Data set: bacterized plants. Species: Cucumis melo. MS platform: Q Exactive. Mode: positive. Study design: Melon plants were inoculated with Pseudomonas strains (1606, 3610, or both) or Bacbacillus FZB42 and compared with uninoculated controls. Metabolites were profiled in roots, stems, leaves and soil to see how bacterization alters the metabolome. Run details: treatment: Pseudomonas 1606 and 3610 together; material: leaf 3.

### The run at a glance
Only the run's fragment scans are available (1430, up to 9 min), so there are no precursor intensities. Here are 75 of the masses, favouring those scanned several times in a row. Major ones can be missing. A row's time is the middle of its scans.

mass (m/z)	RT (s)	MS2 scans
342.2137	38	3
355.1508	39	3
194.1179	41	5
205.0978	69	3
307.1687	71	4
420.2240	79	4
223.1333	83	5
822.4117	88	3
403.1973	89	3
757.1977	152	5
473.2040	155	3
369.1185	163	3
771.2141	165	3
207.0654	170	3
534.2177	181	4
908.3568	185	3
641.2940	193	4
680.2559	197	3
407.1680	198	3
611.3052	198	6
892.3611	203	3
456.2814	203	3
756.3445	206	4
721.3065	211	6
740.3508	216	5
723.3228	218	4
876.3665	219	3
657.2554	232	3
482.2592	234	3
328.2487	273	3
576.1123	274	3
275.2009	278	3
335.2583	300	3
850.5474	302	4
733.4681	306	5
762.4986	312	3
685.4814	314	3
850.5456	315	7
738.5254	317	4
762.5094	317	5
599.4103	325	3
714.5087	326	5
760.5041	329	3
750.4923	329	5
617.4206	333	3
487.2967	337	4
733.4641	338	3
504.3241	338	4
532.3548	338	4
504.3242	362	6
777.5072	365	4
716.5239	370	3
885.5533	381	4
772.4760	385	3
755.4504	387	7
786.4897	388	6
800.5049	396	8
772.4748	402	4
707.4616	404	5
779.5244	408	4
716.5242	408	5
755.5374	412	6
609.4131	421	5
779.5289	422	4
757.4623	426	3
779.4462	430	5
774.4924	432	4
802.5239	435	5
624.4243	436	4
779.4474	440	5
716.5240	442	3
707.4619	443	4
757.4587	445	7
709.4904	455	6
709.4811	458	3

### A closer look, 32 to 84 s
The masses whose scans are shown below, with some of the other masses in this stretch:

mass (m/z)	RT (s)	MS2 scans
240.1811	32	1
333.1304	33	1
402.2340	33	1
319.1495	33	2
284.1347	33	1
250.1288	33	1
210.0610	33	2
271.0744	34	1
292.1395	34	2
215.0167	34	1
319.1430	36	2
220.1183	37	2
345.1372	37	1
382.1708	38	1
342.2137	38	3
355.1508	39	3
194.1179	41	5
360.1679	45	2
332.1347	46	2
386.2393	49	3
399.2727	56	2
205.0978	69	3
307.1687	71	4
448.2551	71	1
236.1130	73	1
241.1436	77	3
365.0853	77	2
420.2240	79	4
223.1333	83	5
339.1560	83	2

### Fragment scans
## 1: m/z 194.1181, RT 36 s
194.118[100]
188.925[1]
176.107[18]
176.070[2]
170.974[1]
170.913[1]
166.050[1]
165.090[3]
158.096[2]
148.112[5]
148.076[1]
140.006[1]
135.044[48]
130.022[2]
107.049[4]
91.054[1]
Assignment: Ion C11H16NO2+, likely [M+H]+ of C11H15NO2; structure open.
Structure candidates for C11H15NO2 [M+H]+, most likely first: 14% 2-phenyl-2-(propylamino)acetic acid, CCCNC(C(=O)O)c1ccccc1; 7% 2-phenyl-2-(trimethylazaniumyl)acetate, C[N+](C)(C)C(C(=O)[O-])c1ccccc1; 79% other
Fragment ions: m/z 194.118 C11H16NO2+ (precursor); m/z 176.107 C11H14NO+ (loss of H2O); m/z 158.096 C11H12N+ (loss of 2 H2O); m/z 148.112 C10H14N+ (loss of CH2O2); m/z 135.044 C8H7O2+ (loss of C3H9N); m/z 107.049 C7H7O+ (loss of C4H9NO)

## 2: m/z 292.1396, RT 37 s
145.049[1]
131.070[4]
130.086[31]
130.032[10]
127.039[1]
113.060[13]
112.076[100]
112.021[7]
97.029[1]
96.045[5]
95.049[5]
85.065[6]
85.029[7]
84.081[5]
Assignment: Ion formula C12H22NO7+; adduct and structure open.
Fragment ions: m/z 131.070 C6H11O3+ (loss of C6H11NO4); m/z 130.086 C6H12NO2+ (loss of C6H10O5); m/z 113.060 C6H9O2+ (loss of C6H13NO5); m/z 112.076 C6H10NO+ (loss of C6H12O6); m/z 96.045 C5H6NO+ (loss of C7H16O6); m/z 95.049 C6H7O+ (loss of C6H15NO6); m/z 85.065 C5H9O+; m/z 85.029 C4H5O2+; m/z 84.081 C5H10N+

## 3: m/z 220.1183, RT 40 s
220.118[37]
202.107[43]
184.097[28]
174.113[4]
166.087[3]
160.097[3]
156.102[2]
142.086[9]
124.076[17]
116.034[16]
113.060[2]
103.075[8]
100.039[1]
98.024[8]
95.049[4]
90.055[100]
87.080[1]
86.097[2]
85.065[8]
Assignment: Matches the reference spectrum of pantothenic acid. Formula C9H17NO5, ion [M+H]+, structure CC(C)(CO)C(O)C(=O)NCCC(=O)O. A positional isomer or stereoisomer could give the same spectrum.
Fragment ions: m/z 220.118 C9H18NO5+ (precursor); m/z 202.107 C9H16NO4+ (loss of H2O); m/z 184.097 C9H14NO3+ (loss of 2 H2O); m/z 174.113 C8H16NO3+ (loss of CH2O2); m/z 166.087 C9H12NO2+ (loss of 3 H2O); m/z 160.097 C7H14NO3+ from *CNC(=O)C(O)C(C)(C)CO; m/z 156.102 C8H14NO2+ (loss of CH2O2 + H2O); m/z 142.086 C7H12NO2+ (loss of C2H6O3); m/z 124.076 C7H10NO+; m/z 116.034 C4H6NO3+ from *C(=O)NCCC(=O)O; m/z 113.060 C6H9O2+ (loss of C3H9NO3); m/z 103.075 C5H11O2+ from *C(O)C(C)(C)CO; m/z 100.039 C4H6NO2+ (loss of C5H12O3); m/z 98.024 C4H4NO2+; m/z 95.049 C6H7O+; m/z 90.055 C3H8NO2+ (loss of C6H10O3); m/z 87.080 C5H11O+ (loss of C4H7NO4); m/z 86.097 C5H12N+ (loss of C4H6O5); m/z 85.065 C5H9O+ (loss of C4H9NO4)

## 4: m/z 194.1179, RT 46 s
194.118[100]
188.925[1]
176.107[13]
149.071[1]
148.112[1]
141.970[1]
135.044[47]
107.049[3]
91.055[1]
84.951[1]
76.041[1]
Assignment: Ion C11H16NO2+, likely [M+H]+ of C11H15NO2; structure open.
Structure candidates for C11H15NO2 [M+H]+, most likely first: 14% 2-phenyl-2-(propylamino)acetic acid, CCCNC(C(=O)O)c1ccccc1; 7% 2-phenyl-2-(trimethylazaniumyl)acetate, C[N+](C)(C)C(C(=O)[O-])c1ccccc1; 79% other
Fragment ions: m/z 194.118 C11H16NO2+ (precursor); m/z 176.107 C11H14NO+ (loss of H2O); m/z 135.044 C8H7O2+ (loss of C3H9N); m/z 107.049 C7H7O+ (loss of C4H9NO)

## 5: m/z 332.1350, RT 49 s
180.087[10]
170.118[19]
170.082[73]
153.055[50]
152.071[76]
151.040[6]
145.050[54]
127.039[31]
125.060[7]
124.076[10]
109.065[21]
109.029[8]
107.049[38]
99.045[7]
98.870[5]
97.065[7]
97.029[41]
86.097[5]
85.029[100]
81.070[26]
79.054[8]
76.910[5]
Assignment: Ion formula C14H22NO8+; adduct and structure open. Class: Organooxygen compounds.
Fragment ions: m/z 180.087 C6H14NO5+ (loss of C8H8O3); m/z 170.118 C9H16NO2+ (loss of C5H6O6); m/z 170.082 C8H12NO3+ (loss of C6H10O5); m/z 153.055 C8H9O3+ (loss of C6H13NO5); m/z 152.071 C8H10NO2+ (loss of C6H12O6); m/z 151.040 C8H7O3+ (loss of C6H15NO5); m/z 145.050 C6H9O4+ (loss of C8H13NO4); m/z 127.039 C6H7O3+; m/z 125.060 C7H9O2+; m/z 109.065 C7H9O+; m/z 109.029 C6H5O2+; m/z 107.049 C7H7O+; m/z 99.045 C5H7O2+; m/z 97.065 C6H9O+; m/z 97.029 C5H5O2+; m/z 85.029 C4H5O2+; m/z 81.070 C6H9+; m/z 79.054 C6H7+

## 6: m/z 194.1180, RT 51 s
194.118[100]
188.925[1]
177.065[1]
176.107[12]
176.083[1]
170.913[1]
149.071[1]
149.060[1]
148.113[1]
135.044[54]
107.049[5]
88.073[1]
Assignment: Ion C11H16NO2+, likely [M+H]+ of C11H15NO2; structure open.
Structure candidates for C11H15NO2 [M+H]+, most likely first: 14% 2-phenyl-2-(propylamino)acetic acid, CCCNC(C(=O)O)c1ccccc1; 7% 2-phenyl-2-(trimethylazaniumyl)acetate, C[N+](C)(C)C(C(=O)[O-])c1ccccc1; 79% other
Fragment ions: m/z 194.118 C11H16NO2+ (precursor); m/z 176.107 C11H14NO+ (loss of H2O); m/z 135.044 C8H7O2+ (loss of C3H9N); m/z 107.049 C7H7O+ (loss of C4H9NO)

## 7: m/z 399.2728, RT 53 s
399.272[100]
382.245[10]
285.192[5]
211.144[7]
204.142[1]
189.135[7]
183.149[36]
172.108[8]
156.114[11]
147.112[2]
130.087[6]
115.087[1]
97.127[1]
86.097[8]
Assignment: Ion C18H35N6O4+, likely [M+H]+ of C18H34N6O4; structure open.
Fragment ions: m/z 399.272 C18H35N6O4+ (precursor); m/z 382.245 C18H32N5O4+ (loss of NH3); m/z 285.192 C13H25N4O3+ (loss of C5H10N2O); m/z 211.144 C11H19N2O2+ (loss of C7H16N4O2); m/z 189.135 C7H17N4O2+; m/z 183.149 C10H19N2O+; m/z 172.108 C7H14N3O2+; m/z 156.114 C7H14N3O+; m/z 130.087 C6H12NO2+; m/z 86.097 C5H12N+

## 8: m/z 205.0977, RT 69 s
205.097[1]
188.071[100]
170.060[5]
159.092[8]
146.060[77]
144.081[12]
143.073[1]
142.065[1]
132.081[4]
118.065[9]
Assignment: [M+H]+, C11H12N2O2, c1ccc2[nH]cc(CC(N)C(=O)O)c2c1, Tryptophan [level 2] Ambiguous: O=C(O)CNCc1c[nH]c2ccccc12 fits too.
Fragment ions: m/z 205.097 C11H13N2O2+ (precursor); m/z 188.071 C11H10NO2+ (loss of NH3); m/z 170.060 C11H8NO+ (loss of H2O + NH3); m/z 159.092 C10H11N2+ (loss of CH2O2); m/z 146.060 C9H8NO+ (loss of C2H5NO); m/z 144.081 C10H10N+ (loss of CH3NO2); m/z 142.065 C10H8N+ (loss of CH5NO2); m/z 132.081 C9H10N+ (loss of C2H3NO2); m/z 118.065 C8H8N+ (loss of C3H5NO2)

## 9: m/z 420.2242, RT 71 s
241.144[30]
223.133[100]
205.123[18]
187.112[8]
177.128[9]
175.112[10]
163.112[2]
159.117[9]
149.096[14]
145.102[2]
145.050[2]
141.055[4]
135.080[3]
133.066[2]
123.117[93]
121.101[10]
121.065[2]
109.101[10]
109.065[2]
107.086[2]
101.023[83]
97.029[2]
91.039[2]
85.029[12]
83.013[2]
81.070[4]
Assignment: Ion C19H34NO9+, likely [M+NH4]+ of C19H30O9; structure open.
Fragment ions: m/z 241.144 C13H21O4+ (loss of C6H13NO5); m/z 223.133 C13H19O3+ (loss of C6H15NO6); m/z 205.123 C13H17O2+; m/z 187.112 C13H15O+; m/z 177.128 C12H17O+; m/z 175.112 C12H15O+; m/z 159.117 C12H15+; m/z 149.096 C10H13O+; m/z 141.055 C7H9O3+; m/z 123.117 C9H15+; m/z 121.101 C9H13+; m/z 109.101 C8H13+; m/z 101.023 C4H5O3+; m/z 85.029 C4H5O2+

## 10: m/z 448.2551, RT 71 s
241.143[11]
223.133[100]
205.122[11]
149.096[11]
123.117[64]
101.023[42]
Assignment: Formula C21H34O9 ([M+NH4]+), rings plus double bonds: 5. No structure assigned.
Fragment ions: m/z 241.143 C13H21O4+; m/z 223.133 C13H19O3+; m/z 205.122 C13H17O2+; m/z 149.096 C10H13O+; m/z 123.117 C9H15+; m/z 101.023 C4H5O3+

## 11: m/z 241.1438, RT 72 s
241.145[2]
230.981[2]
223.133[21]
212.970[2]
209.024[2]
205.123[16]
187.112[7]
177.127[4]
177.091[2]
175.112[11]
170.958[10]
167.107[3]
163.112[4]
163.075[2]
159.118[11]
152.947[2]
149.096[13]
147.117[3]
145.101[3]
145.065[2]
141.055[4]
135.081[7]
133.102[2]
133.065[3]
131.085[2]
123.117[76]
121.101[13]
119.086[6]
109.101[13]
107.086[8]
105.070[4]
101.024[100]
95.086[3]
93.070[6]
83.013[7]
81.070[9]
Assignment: Ion formula C13H21O4+; adduct and structure open.
Fragment ions: m/z 241.145 C13H21O4+ (precursor); m/z 223.133 C13H19O3+ (loss of H2O); m/z 205.123 C13H17O2+ (loss of 2 H2O); m/z 187.112 C13H15O+ (loss of 3 H2O); m/z 175.112 C12H15O+; m/z 159.118 C12H15+; m/z 149.096 C10H13O+ (loss of C3H8O3); m/z 135.081 C9H11O+ (loss of C4H10O3); m/z 123.117 C9H15+ (loss of C4H6O4); m/z 121.101 C9H13+ (loss of C4H8O4); m/z 119.086 C9H11+ (loss of C4H10O4); m/z 109.101 C8H13+ (loss of C5H8O4); m/z 107.086 C8H11+ (loss of C5H10O4); m/z 101.024 C4H5O3+ (loss of C9H16O); m/z 93.070 C7H9+ (loss of C6H12O4); m/z 83.013 C4H3O2+ (loss of C9H18O2); m/z 81.070 C6H9+ (loss of C7H12O4)

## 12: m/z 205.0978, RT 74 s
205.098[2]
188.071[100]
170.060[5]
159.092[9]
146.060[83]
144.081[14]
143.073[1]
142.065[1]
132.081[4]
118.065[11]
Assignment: Level 2: Tryptophan | C11H12N2O2 | [M+H]+ | NC(Cc1c[nH]c2ccccc12)C(=O)O Could also be O=C(O)CNCc1c[nH]c2ccccc12.
Fragment ions: m/z 205.098 C11H13N2O2+ (precursor); m/z 188.071 C11H10NO2+ (loss of NH3); m/z 170.060 C11H8NO+ (loss of H2O + NH3); m/z 159.092 C10H11N2+ (loss of CH2O2); m/z 146.060 C9H8NO+ (loss of C2H5NO); m/z 144.081 C10H10N+ (loss of CH3NO2); m/z 142.065 C10H8N+ (loss of CH5NO2); m/z 132.081 C9H10N+ (loss of C2H3NO2); m/z 118.065 C8H8N+ (loss of C3H5NO2)

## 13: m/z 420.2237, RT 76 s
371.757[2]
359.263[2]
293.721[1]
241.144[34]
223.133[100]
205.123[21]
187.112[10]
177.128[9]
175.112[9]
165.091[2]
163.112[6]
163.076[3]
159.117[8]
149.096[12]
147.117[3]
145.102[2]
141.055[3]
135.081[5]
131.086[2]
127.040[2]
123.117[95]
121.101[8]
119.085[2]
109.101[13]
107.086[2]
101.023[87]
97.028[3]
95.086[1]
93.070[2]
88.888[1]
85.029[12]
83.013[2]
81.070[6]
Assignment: Ion C19H34NO9+, likely [M+NH4]+ of C19H30O9; structure open.
Fragment ions: m/z 241.144 C13H21O4+ (loss of C6H13NO5); m/z 223.133 C13H19O3+ (loss of C6H15NO6); m/z 205.123 C13H17O2+; m/z 187.112 C13H15O+; m/z 177.128 C12H17O+; m/z 175.112 C12H15O+; m/z 163.112 C11H15O+; m/z 159.117 C12H15+; m/z 149.096 C10H13O+; m/z 135.081 C9H11O+; m/z 123.117 C9H15+; m/z 121.101 C9H13+; m/z 109.101 C8H13+; m/z 101.023 C4H5O3+; m/z 85.029 C4H5O2+; m/z 81.070 C6H9+

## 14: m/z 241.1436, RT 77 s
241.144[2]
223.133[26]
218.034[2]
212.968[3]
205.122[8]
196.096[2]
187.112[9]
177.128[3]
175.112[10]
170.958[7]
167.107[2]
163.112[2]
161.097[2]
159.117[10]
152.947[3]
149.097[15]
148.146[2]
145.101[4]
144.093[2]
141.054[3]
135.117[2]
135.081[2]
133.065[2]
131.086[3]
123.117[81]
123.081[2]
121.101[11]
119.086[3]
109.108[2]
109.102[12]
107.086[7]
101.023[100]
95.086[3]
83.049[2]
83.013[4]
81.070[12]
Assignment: Ion formula C13H21O4+; adduct and structure open.
Fragment ions: m/z 241.144 C13H21O4+ (precursor); m/z 223.133 C13H19O3+ (loss of H2O); m/z 205.122 C13H17O2+ (loss of 2 H2O); m/z 187.112 C13H15O+ (loss of 3 H2O); m/z 175.112 C12H15O+; m/z 159.117 C12H15+; m/z 149.097 C10H13O+ (loss of C3H8O3); m/z 123.117 C9H15+ (loss of C4H6O4); m/z 121.101 C9H13+ (loss of C4H8O4); m/z 109.102 C8H13+ (loss of C5H8O4); m/z 107.086 C8H11+ (loss of C5H10O4); m/z 101.023 C4H5O3+ (loss of C9H16O); m/z 81.070 C6H9+ (loss of C7H12O4)

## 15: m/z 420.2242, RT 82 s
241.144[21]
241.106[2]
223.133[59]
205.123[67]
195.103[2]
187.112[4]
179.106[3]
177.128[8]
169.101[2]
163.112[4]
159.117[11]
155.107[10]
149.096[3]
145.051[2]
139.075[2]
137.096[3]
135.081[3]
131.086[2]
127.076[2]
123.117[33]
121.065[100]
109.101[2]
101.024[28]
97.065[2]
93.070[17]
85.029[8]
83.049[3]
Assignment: Ion C19H34NO9+, likely [M+NH4]+ of C19H30O9; structure open.
Fragment ions: m/z 241.144 C13H21O4+ (loss of C6H13NO5); m/z 223.133 C13H19O3+ (loss of C6H15NO6); m/z 205.123 C13H17O2+; m/z 187.112 C13H15O+; m/z 177.128 C12H17O+; m/z 163.112 C11H15O+; m/z 159.117 C12H15+; m/z 155.107 C9H15O2+; m/z 123.117 C9H15+; m/z 121.065 C8H9O+; m/z 101.024 C4H5O3+; m/z 93.070 C7H9+; m/z 85.029 C4H5O2+

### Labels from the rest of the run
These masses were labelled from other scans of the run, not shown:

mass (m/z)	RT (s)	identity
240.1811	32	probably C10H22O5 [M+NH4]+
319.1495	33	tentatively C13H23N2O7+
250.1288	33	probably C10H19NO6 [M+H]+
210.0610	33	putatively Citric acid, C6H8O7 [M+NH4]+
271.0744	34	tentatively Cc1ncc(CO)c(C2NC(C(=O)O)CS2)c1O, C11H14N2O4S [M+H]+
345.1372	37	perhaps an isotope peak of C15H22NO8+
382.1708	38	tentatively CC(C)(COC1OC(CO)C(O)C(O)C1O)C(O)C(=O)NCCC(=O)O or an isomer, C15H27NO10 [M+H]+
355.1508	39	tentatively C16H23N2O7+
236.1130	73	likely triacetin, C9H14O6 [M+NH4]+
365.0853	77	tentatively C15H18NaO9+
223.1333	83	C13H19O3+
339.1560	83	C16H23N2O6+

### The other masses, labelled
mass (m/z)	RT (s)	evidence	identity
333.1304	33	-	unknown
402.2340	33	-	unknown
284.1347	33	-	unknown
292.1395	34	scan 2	C12H22NO7+
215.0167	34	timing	probably [M+Na]+ of the molecule that gives 210.0610 (putatively Citric acid)
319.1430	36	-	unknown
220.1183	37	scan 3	putatively pantothenic acid, C9H17NO5 [M+H]+
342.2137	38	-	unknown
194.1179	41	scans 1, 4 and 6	probably C11H15NO2 [M+H]+
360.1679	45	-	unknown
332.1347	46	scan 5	C14H22NO8+
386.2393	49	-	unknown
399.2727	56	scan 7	probably C18H34N6O4 [M+H]+
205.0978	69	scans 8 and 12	putatively Tryptophan or an isomer, C11H12N2O2 [M+H]+
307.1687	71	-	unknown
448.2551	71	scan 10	probably C21H34O9 [M+NH4]+
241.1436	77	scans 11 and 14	C13H21O4+
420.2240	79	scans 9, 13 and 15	probably C19H30O9 [M+NH4]+

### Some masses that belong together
- At 33 s, 2 masses probably come from one molecule, putatively Citric acid (C6H8O7): 210.0610 [M+NH4]+ and 215.0167 [M+Na]+.